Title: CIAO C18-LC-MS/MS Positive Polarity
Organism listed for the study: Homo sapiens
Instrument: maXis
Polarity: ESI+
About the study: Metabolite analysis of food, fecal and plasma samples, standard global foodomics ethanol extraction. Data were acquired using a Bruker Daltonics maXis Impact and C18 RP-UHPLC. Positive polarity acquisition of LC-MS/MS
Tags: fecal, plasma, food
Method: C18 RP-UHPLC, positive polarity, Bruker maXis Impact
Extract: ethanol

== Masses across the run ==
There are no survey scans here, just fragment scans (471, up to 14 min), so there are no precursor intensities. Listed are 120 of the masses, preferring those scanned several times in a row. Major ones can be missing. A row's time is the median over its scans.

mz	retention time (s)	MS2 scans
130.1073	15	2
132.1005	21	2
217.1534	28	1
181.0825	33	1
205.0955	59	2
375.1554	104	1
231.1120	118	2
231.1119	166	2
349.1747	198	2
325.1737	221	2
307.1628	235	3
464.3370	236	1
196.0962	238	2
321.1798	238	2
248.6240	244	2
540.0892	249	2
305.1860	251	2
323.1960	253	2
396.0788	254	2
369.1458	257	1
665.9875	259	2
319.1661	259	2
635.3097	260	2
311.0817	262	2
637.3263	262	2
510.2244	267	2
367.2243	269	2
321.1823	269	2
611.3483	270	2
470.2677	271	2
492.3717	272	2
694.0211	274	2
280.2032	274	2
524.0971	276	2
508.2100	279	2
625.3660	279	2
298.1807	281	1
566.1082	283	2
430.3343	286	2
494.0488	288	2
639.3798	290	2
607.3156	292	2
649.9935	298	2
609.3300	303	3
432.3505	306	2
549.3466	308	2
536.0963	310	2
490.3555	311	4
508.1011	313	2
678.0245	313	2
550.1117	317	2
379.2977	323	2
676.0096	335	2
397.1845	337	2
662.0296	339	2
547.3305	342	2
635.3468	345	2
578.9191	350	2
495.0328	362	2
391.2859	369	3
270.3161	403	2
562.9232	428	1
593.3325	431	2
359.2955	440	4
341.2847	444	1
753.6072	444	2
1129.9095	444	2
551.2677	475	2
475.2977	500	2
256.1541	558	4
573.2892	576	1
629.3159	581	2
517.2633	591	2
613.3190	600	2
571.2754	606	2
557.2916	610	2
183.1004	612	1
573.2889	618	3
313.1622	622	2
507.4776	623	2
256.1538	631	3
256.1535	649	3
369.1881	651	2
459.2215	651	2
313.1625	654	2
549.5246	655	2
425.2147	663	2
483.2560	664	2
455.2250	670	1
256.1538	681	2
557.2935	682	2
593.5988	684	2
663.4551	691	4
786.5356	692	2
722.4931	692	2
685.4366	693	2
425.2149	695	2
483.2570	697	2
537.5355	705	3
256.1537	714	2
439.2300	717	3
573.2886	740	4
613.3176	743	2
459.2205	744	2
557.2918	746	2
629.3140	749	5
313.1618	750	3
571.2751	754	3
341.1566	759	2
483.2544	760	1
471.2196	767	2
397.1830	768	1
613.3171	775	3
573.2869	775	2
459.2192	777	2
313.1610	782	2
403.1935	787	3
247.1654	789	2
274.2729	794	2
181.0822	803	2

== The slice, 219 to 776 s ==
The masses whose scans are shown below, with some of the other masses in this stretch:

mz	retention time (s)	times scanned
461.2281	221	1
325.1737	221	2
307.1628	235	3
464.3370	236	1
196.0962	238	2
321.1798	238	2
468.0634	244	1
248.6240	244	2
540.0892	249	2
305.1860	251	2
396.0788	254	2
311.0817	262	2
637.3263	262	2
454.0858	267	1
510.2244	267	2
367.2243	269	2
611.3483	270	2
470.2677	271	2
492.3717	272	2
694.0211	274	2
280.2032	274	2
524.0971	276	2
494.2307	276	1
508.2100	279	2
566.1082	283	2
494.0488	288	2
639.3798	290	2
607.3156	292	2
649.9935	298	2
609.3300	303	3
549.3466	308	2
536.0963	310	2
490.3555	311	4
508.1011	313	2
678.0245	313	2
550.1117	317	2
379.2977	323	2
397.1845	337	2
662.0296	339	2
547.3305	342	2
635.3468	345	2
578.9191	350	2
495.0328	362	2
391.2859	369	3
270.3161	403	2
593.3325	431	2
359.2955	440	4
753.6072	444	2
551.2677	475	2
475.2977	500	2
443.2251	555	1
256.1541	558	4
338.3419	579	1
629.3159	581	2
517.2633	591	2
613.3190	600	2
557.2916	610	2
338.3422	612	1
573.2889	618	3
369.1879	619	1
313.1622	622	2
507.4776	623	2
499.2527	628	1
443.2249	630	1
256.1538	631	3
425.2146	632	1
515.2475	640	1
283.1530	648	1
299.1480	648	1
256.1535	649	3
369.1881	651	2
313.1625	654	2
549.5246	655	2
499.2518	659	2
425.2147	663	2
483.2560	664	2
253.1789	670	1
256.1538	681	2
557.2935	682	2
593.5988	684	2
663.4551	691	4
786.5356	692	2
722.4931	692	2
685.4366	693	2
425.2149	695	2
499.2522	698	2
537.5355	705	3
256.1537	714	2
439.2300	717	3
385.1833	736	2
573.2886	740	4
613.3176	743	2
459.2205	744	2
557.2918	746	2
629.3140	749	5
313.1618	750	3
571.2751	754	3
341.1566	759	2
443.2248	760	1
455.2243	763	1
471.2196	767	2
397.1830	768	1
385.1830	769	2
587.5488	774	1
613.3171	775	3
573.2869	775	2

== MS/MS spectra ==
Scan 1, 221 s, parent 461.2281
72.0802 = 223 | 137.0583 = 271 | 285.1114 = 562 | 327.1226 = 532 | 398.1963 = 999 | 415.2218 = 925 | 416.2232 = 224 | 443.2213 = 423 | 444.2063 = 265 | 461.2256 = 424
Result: Tentative composition C24H33N2O7+.
Peak formulas, by exact mass:
  72.0802 = C4H10N+
  285.1114 = C17H17O4+
  327.1226 = C19H19O5+
  398.1963 = C23H28NO5+ (CH5NO2 lost)
  415.2218 = C23H31N2O5+ (CH2O2 lost)
  461.2256 = C24H33N2O7+ precursor

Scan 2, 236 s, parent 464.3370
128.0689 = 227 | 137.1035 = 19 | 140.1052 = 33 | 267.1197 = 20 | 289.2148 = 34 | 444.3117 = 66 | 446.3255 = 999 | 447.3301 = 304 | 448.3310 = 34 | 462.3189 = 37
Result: Likely formula C27H45NO5 ([M+H]+, ion C27H46NO5+).
Peak formulas, by exact mass:
  128.0689 = C6H10NO2+
  446.3255 = C27H44NO4+ (H2O lost)

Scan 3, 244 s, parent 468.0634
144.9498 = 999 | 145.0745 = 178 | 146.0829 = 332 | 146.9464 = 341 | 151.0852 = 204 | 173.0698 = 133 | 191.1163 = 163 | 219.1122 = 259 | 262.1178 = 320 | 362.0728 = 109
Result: Tentatively O=C(O)C(=O)N(CCO)c1ccc(N2CC(CNC(=O)c3ccc(Cl)s3)OC2=O)cc1 or a related isomer (C19H18ClN3O7S, [M+H]+).
Ranked candidates for C19H18ClN3O7S [M+H]+:
  O=C(O)C(=O)N(CCO)c1ccc(N2CC(CNC(=O)c3ccc(Cl)s3)OC2=O)cc1 (0.27)
  O=C(O)CN(C(=O)CO)c1ccc(N2CC(CNC(=O)c3ccc(Cl)s3)OC2=O)cc1 (in silico) (0.11)
  none of these (0.62)
Peak formulas, by exact mass:
  144.9498 = C5H2ClOS+
  145.0745 = C9H9N2+
  146.9464 = C4ClO4+
  151.0852 = C8H11N2O+
  191.1163 = C11H15N2O+

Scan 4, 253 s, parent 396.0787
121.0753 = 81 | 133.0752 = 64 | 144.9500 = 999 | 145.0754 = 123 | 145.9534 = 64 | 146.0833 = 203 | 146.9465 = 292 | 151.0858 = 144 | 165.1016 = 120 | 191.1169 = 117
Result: Tentatively O=C(NCC1CN(c2ccc(NCCO)cc2)C(=O)O1)c1ccc(Cl)s1 (C17H18ClN3O4S, [M+H]+).
Ranked candidates for C17H18ClN3O4S [M+H]+:
  O=C(NCC1CN(c2ccc(NCCO)cc2)C(=O)O1)c1ccc(Cl)s1 (0.65)
  none of these (0.35)
Peak formulas, by exact mass:
  144.9500 = C5H2ClOS+
  146.9465 = C4ClO4+
  191.1169 = C11H15N2O+

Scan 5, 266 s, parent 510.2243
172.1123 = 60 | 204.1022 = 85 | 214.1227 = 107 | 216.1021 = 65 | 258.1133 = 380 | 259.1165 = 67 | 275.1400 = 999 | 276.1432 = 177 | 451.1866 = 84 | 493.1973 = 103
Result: Tentatively CC(Cc1cc2c(c(C(N)=O)c1)N(CCC(=O)O)CC2)NCCOc1ccccc1OCC(F)(F)F (C25H30F3N3O5, [M+H]+).
Ranked candidates for C25H30F3N3O5 [M+H]+:
  CC(Cc1cc2c(c(C(N)=O)c1)N(CCC(=O)O)CC2)NCCOc1ccccc1OCC(F)(F)F (0.62)
  none of these (0.38)

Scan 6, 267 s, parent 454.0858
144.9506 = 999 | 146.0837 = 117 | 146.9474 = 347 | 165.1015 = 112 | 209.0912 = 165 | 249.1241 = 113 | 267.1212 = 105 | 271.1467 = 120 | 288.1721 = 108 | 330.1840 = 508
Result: Tentatively O=C(O)COCCNc1ccc(N2CC(CNC(=O)c3ccc(Cl)s3)OC2=O)cc1 or a related isomer (C19H20ClN3O6S, [M+H]+).
Ranked candidates for C19H20ClN3O6S [M+H]+:
  O=C(O)COCCNc1ccc(N2CC(CNC(=O)c3ccc(Cl)s3)OC2=O)cc1 (0.38)
  O=C(NCC1CN(c2ccc(N(CCO)C(=O)CO)cc2)C(=O)O1)c1ccc(Cl)s1 (0.18)
  none of these (0.44)
Peak formulas, by exact mass:
  146.9474 = C4ClO4+

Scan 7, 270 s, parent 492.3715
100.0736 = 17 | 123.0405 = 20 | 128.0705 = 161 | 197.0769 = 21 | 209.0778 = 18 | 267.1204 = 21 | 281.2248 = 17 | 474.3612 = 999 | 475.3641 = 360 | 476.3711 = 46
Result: Likely formula C29H49NO5 ([M+H]+, ion C29H50NO5+).

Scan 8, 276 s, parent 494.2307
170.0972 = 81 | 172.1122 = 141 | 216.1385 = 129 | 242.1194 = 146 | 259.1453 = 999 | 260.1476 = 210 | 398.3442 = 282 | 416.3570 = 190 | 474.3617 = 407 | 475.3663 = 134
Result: Likely CC(Cc1cc(C(N)=O)c2c(ccn2CCCO)c1)NCCOc1ccccc1OCC(F)(F)F (C25H30F3N3O4, [M+H]+).
Ranked candidates for C25H30F3N3O4 [M+H]+:
  CC(Cc1cc(C(N)=O)c2c(ccn2CCCO)c1)NCCOc1ccccc1OCC(F)(F)F (0.75)
  none of these (0.25)

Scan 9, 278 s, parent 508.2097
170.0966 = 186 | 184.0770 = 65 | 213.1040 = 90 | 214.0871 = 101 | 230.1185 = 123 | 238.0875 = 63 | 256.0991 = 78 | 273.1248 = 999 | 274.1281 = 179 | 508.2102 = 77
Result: Tentatively CC(Cc1cc(C(N)=O)c2c(ccn2CCC(=O)O)c1)NCCOc1ccccc1OCC(F)(F)F (C25H28F3N3O5, [M+H]+).
Ranked candidates for C25H28F3N3O5 [M+H]+:
  CC(Cc1cc(C(N)=O)c2c(ccn2CCC(=O)O)c1)NCCOc1ccccc1OCC(F)(F)F (0.54)
  none of these (0.46)

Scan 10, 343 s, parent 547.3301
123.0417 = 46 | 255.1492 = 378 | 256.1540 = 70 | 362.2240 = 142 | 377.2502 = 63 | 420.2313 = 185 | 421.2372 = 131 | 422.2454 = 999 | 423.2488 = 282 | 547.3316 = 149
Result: Tentative composition C32H43N4O4+. Likely class: Tetrapyrroles and derivatives.
Peak formulas, by exact mass:
  255.1492 = C16H19N2O+
  362.2240 = C23H28N3O+
  377.2502 = C20H33N4O3+
  420.2313 = C30H30NO+

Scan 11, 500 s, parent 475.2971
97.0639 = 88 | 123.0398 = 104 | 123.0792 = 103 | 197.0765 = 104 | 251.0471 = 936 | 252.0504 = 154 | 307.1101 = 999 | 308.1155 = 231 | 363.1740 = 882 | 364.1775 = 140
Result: Tentatively bis(2,4-ditert-butylphenyl) hydrogen phosphate, CC(C)(C)c1ccc(OP(=O)(O)Oc2ccc(C(C)(C)C)cc2C(C)(C)C)c(C(C)(C)C)c1 (C28H43O4P, [M+H]+).

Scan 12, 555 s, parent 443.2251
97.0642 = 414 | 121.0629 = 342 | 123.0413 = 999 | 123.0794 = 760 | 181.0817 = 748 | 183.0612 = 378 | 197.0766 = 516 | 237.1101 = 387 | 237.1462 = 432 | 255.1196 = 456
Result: Tentative composition C20H36NaO9+. This scan alone may not settle the call.
Peak formulas, by exact mass:
  97.0642 = C6H9O+
  183.0612 = C7H12NaO4+

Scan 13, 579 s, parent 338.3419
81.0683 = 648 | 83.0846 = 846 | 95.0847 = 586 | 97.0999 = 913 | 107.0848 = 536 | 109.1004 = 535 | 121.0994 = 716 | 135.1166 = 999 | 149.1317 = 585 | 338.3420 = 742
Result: Likely formula C22H43NO ([M+H]+, ion C22H44NO+).
Peak formulas, by exact mass:
  81.0683 = C6H9+
  83.0846 = C6H11+
  95.0847 = C7H11+
  97.0999 = C7H13+
  107.0848 = C8H11+
  109.1004 = C8H13+
  121.0994 = C9H13+
  135.1166 = C10H15+
  149.1317 = C11H17+
  338.3420 = C22H44NO+ precursor

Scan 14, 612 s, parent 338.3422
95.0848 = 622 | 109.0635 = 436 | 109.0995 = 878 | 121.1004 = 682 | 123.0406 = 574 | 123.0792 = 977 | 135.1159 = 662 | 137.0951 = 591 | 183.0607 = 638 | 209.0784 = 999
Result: Tentative composition C22H44NO+.

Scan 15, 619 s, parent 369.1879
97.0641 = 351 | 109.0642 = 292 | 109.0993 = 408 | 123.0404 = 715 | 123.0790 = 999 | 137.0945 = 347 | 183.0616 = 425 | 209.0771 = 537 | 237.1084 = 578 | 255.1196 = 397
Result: Tentative composition C17H30NaO7+. Another ion of the same compound would help confirm this.
Peak formulas, by exact mass:
  97.0641 = C6H9O+
  109.0642 = C7H9O+
  183.0616 = C7H12NaO4+

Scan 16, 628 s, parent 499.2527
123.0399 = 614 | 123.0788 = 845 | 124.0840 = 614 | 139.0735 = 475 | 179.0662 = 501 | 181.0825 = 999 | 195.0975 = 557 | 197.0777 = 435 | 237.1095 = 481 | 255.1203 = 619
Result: Tentative composition C23H40NaO10+.
Peak formulas, by exact mass:
  179.0662 = C8H12NaO3+

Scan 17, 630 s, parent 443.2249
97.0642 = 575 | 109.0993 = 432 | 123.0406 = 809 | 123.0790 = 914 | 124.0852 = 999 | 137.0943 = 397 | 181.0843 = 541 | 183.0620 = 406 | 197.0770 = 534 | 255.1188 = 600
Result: Tentative composition C20H36NaO9+. This scan alone may not settle the call.
Peak formulas, by exact mass:
  97.0642 = C6H9O+

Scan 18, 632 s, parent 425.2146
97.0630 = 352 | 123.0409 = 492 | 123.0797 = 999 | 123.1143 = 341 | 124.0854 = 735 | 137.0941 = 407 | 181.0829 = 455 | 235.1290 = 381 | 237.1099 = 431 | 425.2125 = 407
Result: Tentative composition C20H34NaO8+. This spectrum alone may not be enough to confirm it.

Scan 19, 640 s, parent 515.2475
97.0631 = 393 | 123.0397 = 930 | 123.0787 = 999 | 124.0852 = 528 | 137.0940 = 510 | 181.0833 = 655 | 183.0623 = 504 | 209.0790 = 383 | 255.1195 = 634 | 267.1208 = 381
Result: Tentative composition C21H35N6O9+. This spectrum alone may not be enough to confirm it.
Peak formulas, by exact mass:
  97.0631 = C6H9O+
  124.0852 = C6H10N3+
  137.0940 = C9H13O+

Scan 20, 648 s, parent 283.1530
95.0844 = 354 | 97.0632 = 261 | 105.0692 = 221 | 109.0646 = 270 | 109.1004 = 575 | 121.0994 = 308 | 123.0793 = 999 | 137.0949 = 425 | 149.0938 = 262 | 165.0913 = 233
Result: Tentative composition C15H23O5+. This scan alone may not settle the call.
Ranked candidates for C15H22O5 [M+H]+:
  artemisinin, CC1CCC2C(C)C(=O)OC3OC4(C)CCC1C32OO4 (0.33)
  none of these (0.67)
Peak formulas, by exact mass:
  95.0844 = C7H11+
  97.0632 = C6H9O+
  105.0692 = C8H9+
  109.0646 = C7H9O+
  109.1004 = C8H13+
  121.0994 = C9H13+
  137.0949 = C9H13O+
  149.0938 = C10H13O+
  165.0913 = C10H13O2+

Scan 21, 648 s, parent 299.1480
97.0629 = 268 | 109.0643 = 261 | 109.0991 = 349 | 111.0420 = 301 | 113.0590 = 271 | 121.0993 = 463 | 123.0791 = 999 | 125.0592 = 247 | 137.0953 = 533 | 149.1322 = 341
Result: Tentative composition C15H23O6+.
Peak formulas, by exact mass:
  97.0629 = C6H9O+
  109.0643 = C7H9O+
  109.0991 = C8H13+
  111.0420 = C6H7O2+
  113.0590 = C6H9O2+
  121.0993 = C9H13+
  125.0592 = C7H9O2+
  137.0953 = C9H13O+
  149.1322 = C11H17+

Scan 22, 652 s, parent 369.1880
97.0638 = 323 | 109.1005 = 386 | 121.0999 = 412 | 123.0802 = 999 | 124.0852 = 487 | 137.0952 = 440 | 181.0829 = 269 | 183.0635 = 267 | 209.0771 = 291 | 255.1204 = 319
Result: Tentative composition C17H30NaO7+. Another ion of the same compound would help confirm this.
Peak formulas, by exact mass:
  97.0638 = C6H9O+
  109.1005 = C8H13+
  121.0999 = C9H13+
  137.0952 = C9H13O+

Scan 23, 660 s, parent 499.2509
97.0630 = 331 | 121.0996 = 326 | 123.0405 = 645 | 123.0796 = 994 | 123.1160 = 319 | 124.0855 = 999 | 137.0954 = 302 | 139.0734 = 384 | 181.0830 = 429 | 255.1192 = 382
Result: Tentative composition C23H40NaO10+.
Peak formulas, by exact mass:
  123.1160 = C9H15+
  137.0954 = C9H13O+

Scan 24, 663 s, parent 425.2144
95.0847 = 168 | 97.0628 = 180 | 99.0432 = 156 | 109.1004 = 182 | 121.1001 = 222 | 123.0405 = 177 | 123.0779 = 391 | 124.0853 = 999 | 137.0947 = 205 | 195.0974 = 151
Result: Tentative composition C20H34NaO8+. This spectrum alone may not be enough to confirm it.
Peak formulas, by exact mass:
  95.0847 = C7H11+
  99.0432 = C5H7O2+
  109.1004 = C8H13+
  121.1001 = C9H13+
  137.0947 = C9H13O+

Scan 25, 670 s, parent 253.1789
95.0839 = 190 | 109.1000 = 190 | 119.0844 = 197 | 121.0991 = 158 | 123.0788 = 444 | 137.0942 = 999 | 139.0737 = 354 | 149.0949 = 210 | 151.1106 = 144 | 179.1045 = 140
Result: Likely formula C15H24O3 ([M+H]+, ion C15H25O3+).
Peak formulas, by exact mass:
  95.0839 = C7H11+
  109.1000 = C8H13+
  119.0844 = C9H11+
  121.0991 = C9H13+
  137.0942 = C9H13O+
  139.0737 = C8H11O2+
  149.0949 = C10H13O+
  151.1106 = C10H15O+
  179.1045 = C11H15O2+ (C4H10O lost)

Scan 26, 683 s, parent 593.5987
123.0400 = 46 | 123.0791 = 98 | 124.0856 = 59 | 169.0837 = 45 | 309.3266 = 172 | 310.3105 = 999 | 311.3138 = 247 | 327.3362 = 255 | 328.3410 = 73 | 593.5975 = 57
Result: Likely CCCCCCCCCCCCCCCCCC(=O)NCCNC(=O)CCCCCCCCCCCCCCCCC or a close isomer (C38H76N2O2, [M+H]+).
Peak formulas, by exact mass:
  309.3266 = C20H41N2+
  310.3105 = C20H40NO+
  327.3362 = C20H43N2O+
  593.5975 = C38H77N2O2+ precursor

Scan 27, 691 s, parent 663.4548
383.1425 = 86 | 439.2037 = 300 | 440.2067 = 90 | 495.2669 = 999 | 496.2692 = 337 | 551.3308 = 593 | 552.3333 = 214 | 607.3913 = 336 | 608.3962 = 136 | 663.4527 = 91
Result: Likely Tris(2,4-di-tert-butylphenyl)phosphate, CC(C)(C)c1ccc(OP(=O)(Oc2ccc(C(C)(C)C)cc2C(C)(C)C)Oc2ccc(C(C)(C)C)cc2C(C)(C)C)c(C(C)(C)C)c1 (C42H63O4P, [M+H]+).
Ranked candidates for C42H63O4P [M+H]+:
  Tris(2,4-di-tert-butylphenyl)phosphate, CC(C)(C)c1ccc(OP(=O)(Oc2ccc(C(C)(C)C)cc2C(C)(C)C)Oc2ccc(C(C)(C)C)cc2C(C)(C)C)c(C(C)(C)C)c1 (0.83)
  none of these (0.17)
Peak formulas, by exact mass:
  383.1425 = C22H24O4P+
  439.2037 = C26H32O4P+
  495.2669 = C30H40O4P+
  551.3308 = C34H48O4P+
  607.3913 = C38H56O4P+ (C4H8 lost)
  663.4527 = C42H64O4P+ precursor

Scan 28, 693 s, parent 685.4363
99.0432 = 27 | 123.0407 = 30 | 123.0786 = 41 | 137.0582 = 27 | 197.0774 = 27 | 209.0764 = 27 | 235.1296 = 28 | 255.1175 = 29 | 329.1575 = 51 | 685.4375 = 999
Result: Appears at about the same time as scan 27, and the two masses fit one molecule, C42H63O4P, as [M+H]+ there and [M+Na]+ here. That would make the ion C42H63NaO4P+.

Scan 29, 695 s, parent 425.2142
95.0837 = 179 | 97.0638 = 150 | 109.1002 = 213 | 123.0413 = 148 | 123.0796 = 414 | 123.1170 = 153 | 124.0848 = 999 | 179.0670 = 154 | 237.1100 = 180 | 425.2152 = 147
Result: Tentative composition C20H34NaO8+. This spectrum alone may not be enough to confirm it.
Peak formulas, by exact mass:
  97.0638 = C6H9O+
  109.1002 = C8H13+
  123.1170 = C9H15+
  425.2152 = C20H34NaO8+ precursor

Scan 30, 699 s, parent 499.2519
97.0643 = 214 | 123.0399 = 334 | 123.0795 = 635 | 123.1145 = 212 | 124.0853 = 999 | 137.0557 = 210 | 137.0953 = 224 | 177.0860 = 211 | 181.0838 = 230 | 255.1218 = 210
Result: Tentative composition C23H40NaO10+.
Peak formulas, by exact mass:
  97.0643 = C6H9O+
  137.0953 = C9H13O+
  177.0860 = C9H14NaO2+

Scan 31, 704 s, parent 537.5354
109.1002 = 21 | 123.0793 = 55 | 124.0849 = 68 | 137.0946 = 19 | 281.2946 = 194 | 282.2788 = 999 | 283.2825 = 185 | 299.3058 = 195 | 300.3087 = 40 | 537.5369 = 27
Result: Tentatively N-[2-(hexadecanoylamino)ethyl]hexadecanamide, CCCCCCCCCCCCCCCC(=O)NCCNC(=O)CCCCCCCCCCCCCCC or a related isomer (C34H68N2O2, [M+H]+). Likely class: Fatty Acyls.
Peak formulas, by exact mass:
  281.2946 = C18H37N2+
  282.2788 = C18H36NO+
  299.3058 = C18H39N2O+
  537.5369 = C34H69N2O2+ precursor

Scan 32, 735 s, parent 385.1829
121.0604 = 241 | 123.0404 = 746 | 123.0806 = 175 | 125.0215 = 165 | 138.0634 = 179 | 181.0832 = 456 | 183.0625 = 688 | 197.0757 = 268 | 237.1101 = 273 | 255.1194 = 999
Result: Tentative composition C17H30NaO8+.
Peak formulas, by exact mass:
  121.0604 = C6H10NaO+

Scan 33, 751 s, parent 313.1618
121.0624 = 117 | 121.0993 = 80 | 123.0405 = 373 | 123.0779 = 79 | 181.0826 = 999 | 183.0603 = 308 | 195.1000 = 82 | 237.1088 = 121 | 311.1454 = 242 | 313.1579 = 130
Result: Likely formula C14H26O6 ([M+Na]+, ion C14H26NaO6+).
Peak formulas, by exact mass:
  183.0603 = C7H12NaO4+
  313.1579 = C14H26NaO6+ precursor

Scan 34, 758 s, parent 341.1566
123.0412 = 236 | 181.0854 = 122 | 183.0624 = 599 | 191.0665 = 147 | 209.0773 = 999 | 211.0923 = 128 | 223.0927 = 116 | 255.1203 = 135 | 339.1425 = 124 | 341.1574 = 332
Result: Tentative composition C15H26NaO7+. This spectrum alone may not be enough to confirm it.
Peak formulas, by exact mass:
  191.0665 = C9H12NaO3+
  211.0923 = C9H16NaO4+
  341.1574 = C15H26NaO7+ precursor

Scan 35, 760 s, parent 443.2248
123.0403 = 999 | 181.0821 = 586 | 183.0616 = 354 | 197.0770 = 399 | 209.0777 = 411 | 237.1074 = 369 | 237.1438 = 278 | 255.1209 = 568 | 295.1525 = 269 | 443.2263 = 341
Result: Tentative composition C20H36NaO9+. This scan alone may not settle the call.
Peak formulas, by exact mass:
  183.0616 = C7H12NaO4+
  237.1438 = C12H22NaO3+
  295.1525 = C14H24NaO5+
  443.2263 = C20H36NaO9+ precursor

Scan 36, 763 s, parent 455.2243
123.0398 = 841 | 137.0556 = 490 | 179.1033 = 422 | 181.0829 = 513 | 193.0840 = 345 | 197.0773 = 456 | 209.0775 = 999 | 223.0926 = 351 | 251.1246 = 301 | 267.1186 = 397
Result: Likely formula C21H36O9 ([M+Na]+, ion C21H36NaO9+). This scan alone may not settle the call.

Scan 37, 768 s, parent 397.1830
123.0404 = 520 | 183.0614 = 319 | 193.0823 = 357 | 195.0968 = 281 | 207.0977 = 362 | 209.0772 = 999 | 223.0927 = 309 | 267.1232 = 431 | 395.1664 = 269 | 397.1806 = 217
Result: Tentative composition C18H30NaO8+. This scan alone may not settle the call.
Peak formulas, by exact mass:
  183.0614 = C7H12NaO4+
  267.1232 = C14H19O5+
  397.1806 = C18H30NaO8+ precursor

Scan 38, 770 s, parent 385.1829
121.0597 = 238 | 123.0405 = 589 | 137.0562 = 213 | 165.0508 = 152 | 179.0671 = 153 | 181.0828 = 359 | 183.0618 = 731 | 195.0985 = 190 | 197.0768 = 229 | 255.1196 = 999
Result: Tentative composition C17H30NaO8+.
Peak formulas, by exact mass:
  121.0597 = C6H10NaO+
  165.0508 = C7H10NaO3+

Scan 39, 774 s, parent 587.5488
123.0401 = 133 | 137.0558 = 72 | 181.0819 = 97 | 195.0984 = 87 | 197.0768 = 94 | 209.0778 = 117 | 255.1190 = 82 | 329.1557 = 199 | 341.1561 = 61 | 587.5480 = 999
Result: Ion formula C36H72N2NaO2+; adduct and structure open. Another ion of the same compound would help confirm this.

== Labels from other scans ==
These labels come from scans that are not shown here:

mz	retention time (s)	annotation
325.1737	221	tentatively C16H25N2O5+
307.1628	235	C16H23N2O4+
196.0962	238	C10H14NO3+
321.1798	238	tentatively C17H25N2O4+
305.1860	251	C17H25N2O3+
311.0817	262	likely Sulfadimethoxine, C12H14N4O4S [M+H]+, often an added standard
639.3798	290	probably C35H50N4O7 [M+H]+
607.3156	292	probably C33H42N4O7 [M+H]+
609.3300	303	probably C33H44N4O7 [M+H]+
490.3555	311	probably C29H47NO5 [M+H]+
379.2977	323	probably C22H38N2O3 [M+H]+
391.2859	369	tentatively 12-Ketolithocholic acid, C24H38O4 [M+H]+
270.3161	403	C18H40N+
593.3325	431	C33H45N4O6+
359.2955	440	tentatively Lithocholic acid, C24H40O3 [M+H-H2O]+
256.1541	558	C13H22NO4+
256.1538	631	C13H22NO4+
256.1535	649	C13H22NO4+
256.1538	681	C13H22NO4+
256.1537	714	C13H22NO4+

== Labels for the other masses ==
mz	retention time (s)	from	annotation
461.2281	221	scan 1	tentatively C24H33N2O7+
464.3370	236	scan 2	probably C27H45NO5 [M+H]+
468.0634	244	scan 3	tentatively O=C(O)C(=O)N(CCO)c1ccc(N2CC(CNC(=O)c3ccc(Cl)s3)OC2=O)cc1 or an isomer, C19H18ClN3O7S [M+H]+
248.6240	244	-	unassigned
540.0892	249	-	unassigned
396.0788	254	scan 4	tentatively O=C(NCC1CN(c2ccc(NCCO)cc2)C(=O)O1)c1ccc(Cl)s1, C17H18ClN3O4S [M+H]+
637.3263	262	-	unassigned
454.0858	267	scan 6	tentatively O=C(O)COCCNc1ccc(N2CC(CNC(=O)c3ccc(Cl)s3)OC2=O)cc1 or an isomer, C19H20ClN3O6S [M+H]+
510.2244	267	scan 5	tentatively CC(Cc1cc2c(c(C(N)=O)c1)N(CCC(=O)O)CC2)NCCOc1ccccc1OCC(F)(F)F, C25H30F3N3O5 [M+H]+
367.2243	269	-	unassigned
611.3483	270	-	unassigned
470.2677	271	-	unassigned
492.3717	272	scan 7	probably C29H49NO5 [M+H]+
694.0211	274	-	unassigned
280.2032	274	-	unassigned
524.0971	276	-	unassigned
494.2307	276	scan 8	likely CC(Cc1cc(C(N)=O)c2c(ccn2CCCO)c1)NCCOc1ccccc1OCC(F)(F)F, C25H30F3N3O4 [M+H]+
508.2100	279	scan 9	tentatively CC(Cc1cc(C(N)=O)c2c(ccn2CCC(=O)O)c1)NCCOc1ccccc1OCC(F)(F)F, C25H28F3N3O5 [M+H]+
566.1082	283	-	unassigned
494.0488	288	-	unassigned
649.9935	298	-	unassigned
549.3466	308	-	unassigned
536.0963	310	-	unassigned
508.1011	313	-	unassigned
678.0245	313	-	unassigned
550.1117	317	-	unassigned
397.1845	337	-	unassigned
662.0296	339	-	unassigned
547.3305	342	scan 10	tentatively C32H43N4O4+
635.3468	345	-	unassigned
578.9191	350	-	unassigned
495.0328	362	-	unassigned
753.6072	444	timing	probably [2M+H]+ of the molecule that gives 359.2955 (tentatively Lithocholic acid)
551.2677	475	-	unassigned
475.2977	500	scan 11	tentatively bis(2,4-ditert-butylphenyl) hydrogen phosphate, C28H43O4P [M+H]+, usually a lab contaminant
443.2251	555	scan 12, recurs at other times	tentatively C20H36NaO9+ (perhaps background, or a peak's tail)
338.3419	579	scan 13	probably C22H43NO [M+H]+
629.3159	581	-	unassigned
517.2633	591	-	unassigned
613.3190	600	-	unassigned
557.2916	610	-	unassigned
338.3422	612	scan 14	tentatively C22H44NO+
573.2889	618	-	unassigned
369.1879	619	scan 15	tentatively C17H30NaO7+
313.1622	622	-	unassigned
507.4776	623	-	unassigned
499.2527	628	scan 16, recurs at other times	tentatively C23H40NaO10+ (perhaps background, or a peak's tail)
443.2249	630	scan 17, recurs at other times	tentatively C20H36NaO9+ (perhaps background, or a peak's tail)
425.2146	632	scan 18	tentatively C20H34NaO8+
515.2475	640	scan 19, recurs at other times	tentatively C21H35N6O9+ (perhaps background, or a peak's tail)
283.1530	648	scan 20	tentatively C15H23O5+
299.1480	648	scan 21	tentatively C15H23O6+
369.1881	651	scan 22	tentatively C17H30NaO7+
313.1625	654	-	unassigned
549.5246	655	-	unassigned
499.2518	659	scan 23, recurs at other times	tentatively C23H40NaO10+ (perhaps background, or a peak's tail)
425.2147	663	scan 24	tentatively C20H34NaO8+
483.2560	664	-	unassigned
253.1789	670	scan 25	probably C15H24O3 [M+H]+
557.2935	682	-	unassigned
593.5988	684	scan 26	likely CCCCCCCCCCCCCCCCCC(=O)NCCNC(=O)CCCCCCCCCCCCCCCCC or an isomer, C38H76N2O2 [M+H]+, usually a lab contaminant
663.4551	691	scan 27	likely Tris(2,4-di-tert-butylphenyl)phosphate, C42H63O4P [M+H]+, usually a lab contaminant
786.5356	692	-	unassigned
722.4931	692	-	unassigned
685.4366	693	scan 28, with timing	probably [M+Na]+ of the molecule that gives 663.4551 (likely Tris(2,4-di-tert-butylphenyl)phosphate), usually a lab contaminant
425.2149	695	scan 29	tentatively C20H34NaO8+
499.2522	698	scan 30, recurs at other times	tentatively C23H40NaO10+ (perhaps background, or a peak's tail)
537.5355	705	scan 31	tentatively N-[2-(hexadecanoylamino)ethyl]hexadecanamide or an isomer, C34H68N2O2 [M+H]+, usually a lab contaminant
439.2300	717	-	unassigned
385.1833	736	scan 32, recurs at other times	tentatively C17H30NaO8+ (perhaps background, or a peak's tail)
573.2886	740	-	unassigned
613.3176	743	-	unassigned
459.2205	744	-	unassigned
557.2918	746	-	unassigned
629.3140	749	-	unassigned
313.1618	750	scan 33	probably C14H26O6 [M+Na]+
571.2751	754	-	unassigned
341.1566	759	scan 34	tentatively C15H26NaO7+
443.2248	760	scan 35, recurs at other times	tentatively C20H36NaO9+ (perhaps background, or a peak's tail)
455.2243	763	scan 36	probably C21H36O9 [M+Na]+
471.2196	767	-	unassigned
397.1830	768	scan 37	tentatively C18H30NaO8+
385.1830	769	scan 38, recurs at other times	tentatively C17H30NaO8+ (perhaps background, or a peak's tail)
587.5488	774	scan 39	probably C36H72N2NaO2+
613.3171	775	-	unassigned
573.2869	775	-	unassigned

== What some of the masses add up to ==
- At 440 s, 2 masses probably come from one molecule, tentatively Lithocholic acid (C24H40O3): 359.2955 [M+H-H2O]+ and 753.6072 [2M+H]+.
- At 691 s, 2 masses probably come from one molecule, likely Tris(2,4-di-tert-butylphenyl)phosphate (C42H63O4P), usually a lab contaminant: 663.4551 [M+H]+ and 685.4366 [M+Na]+.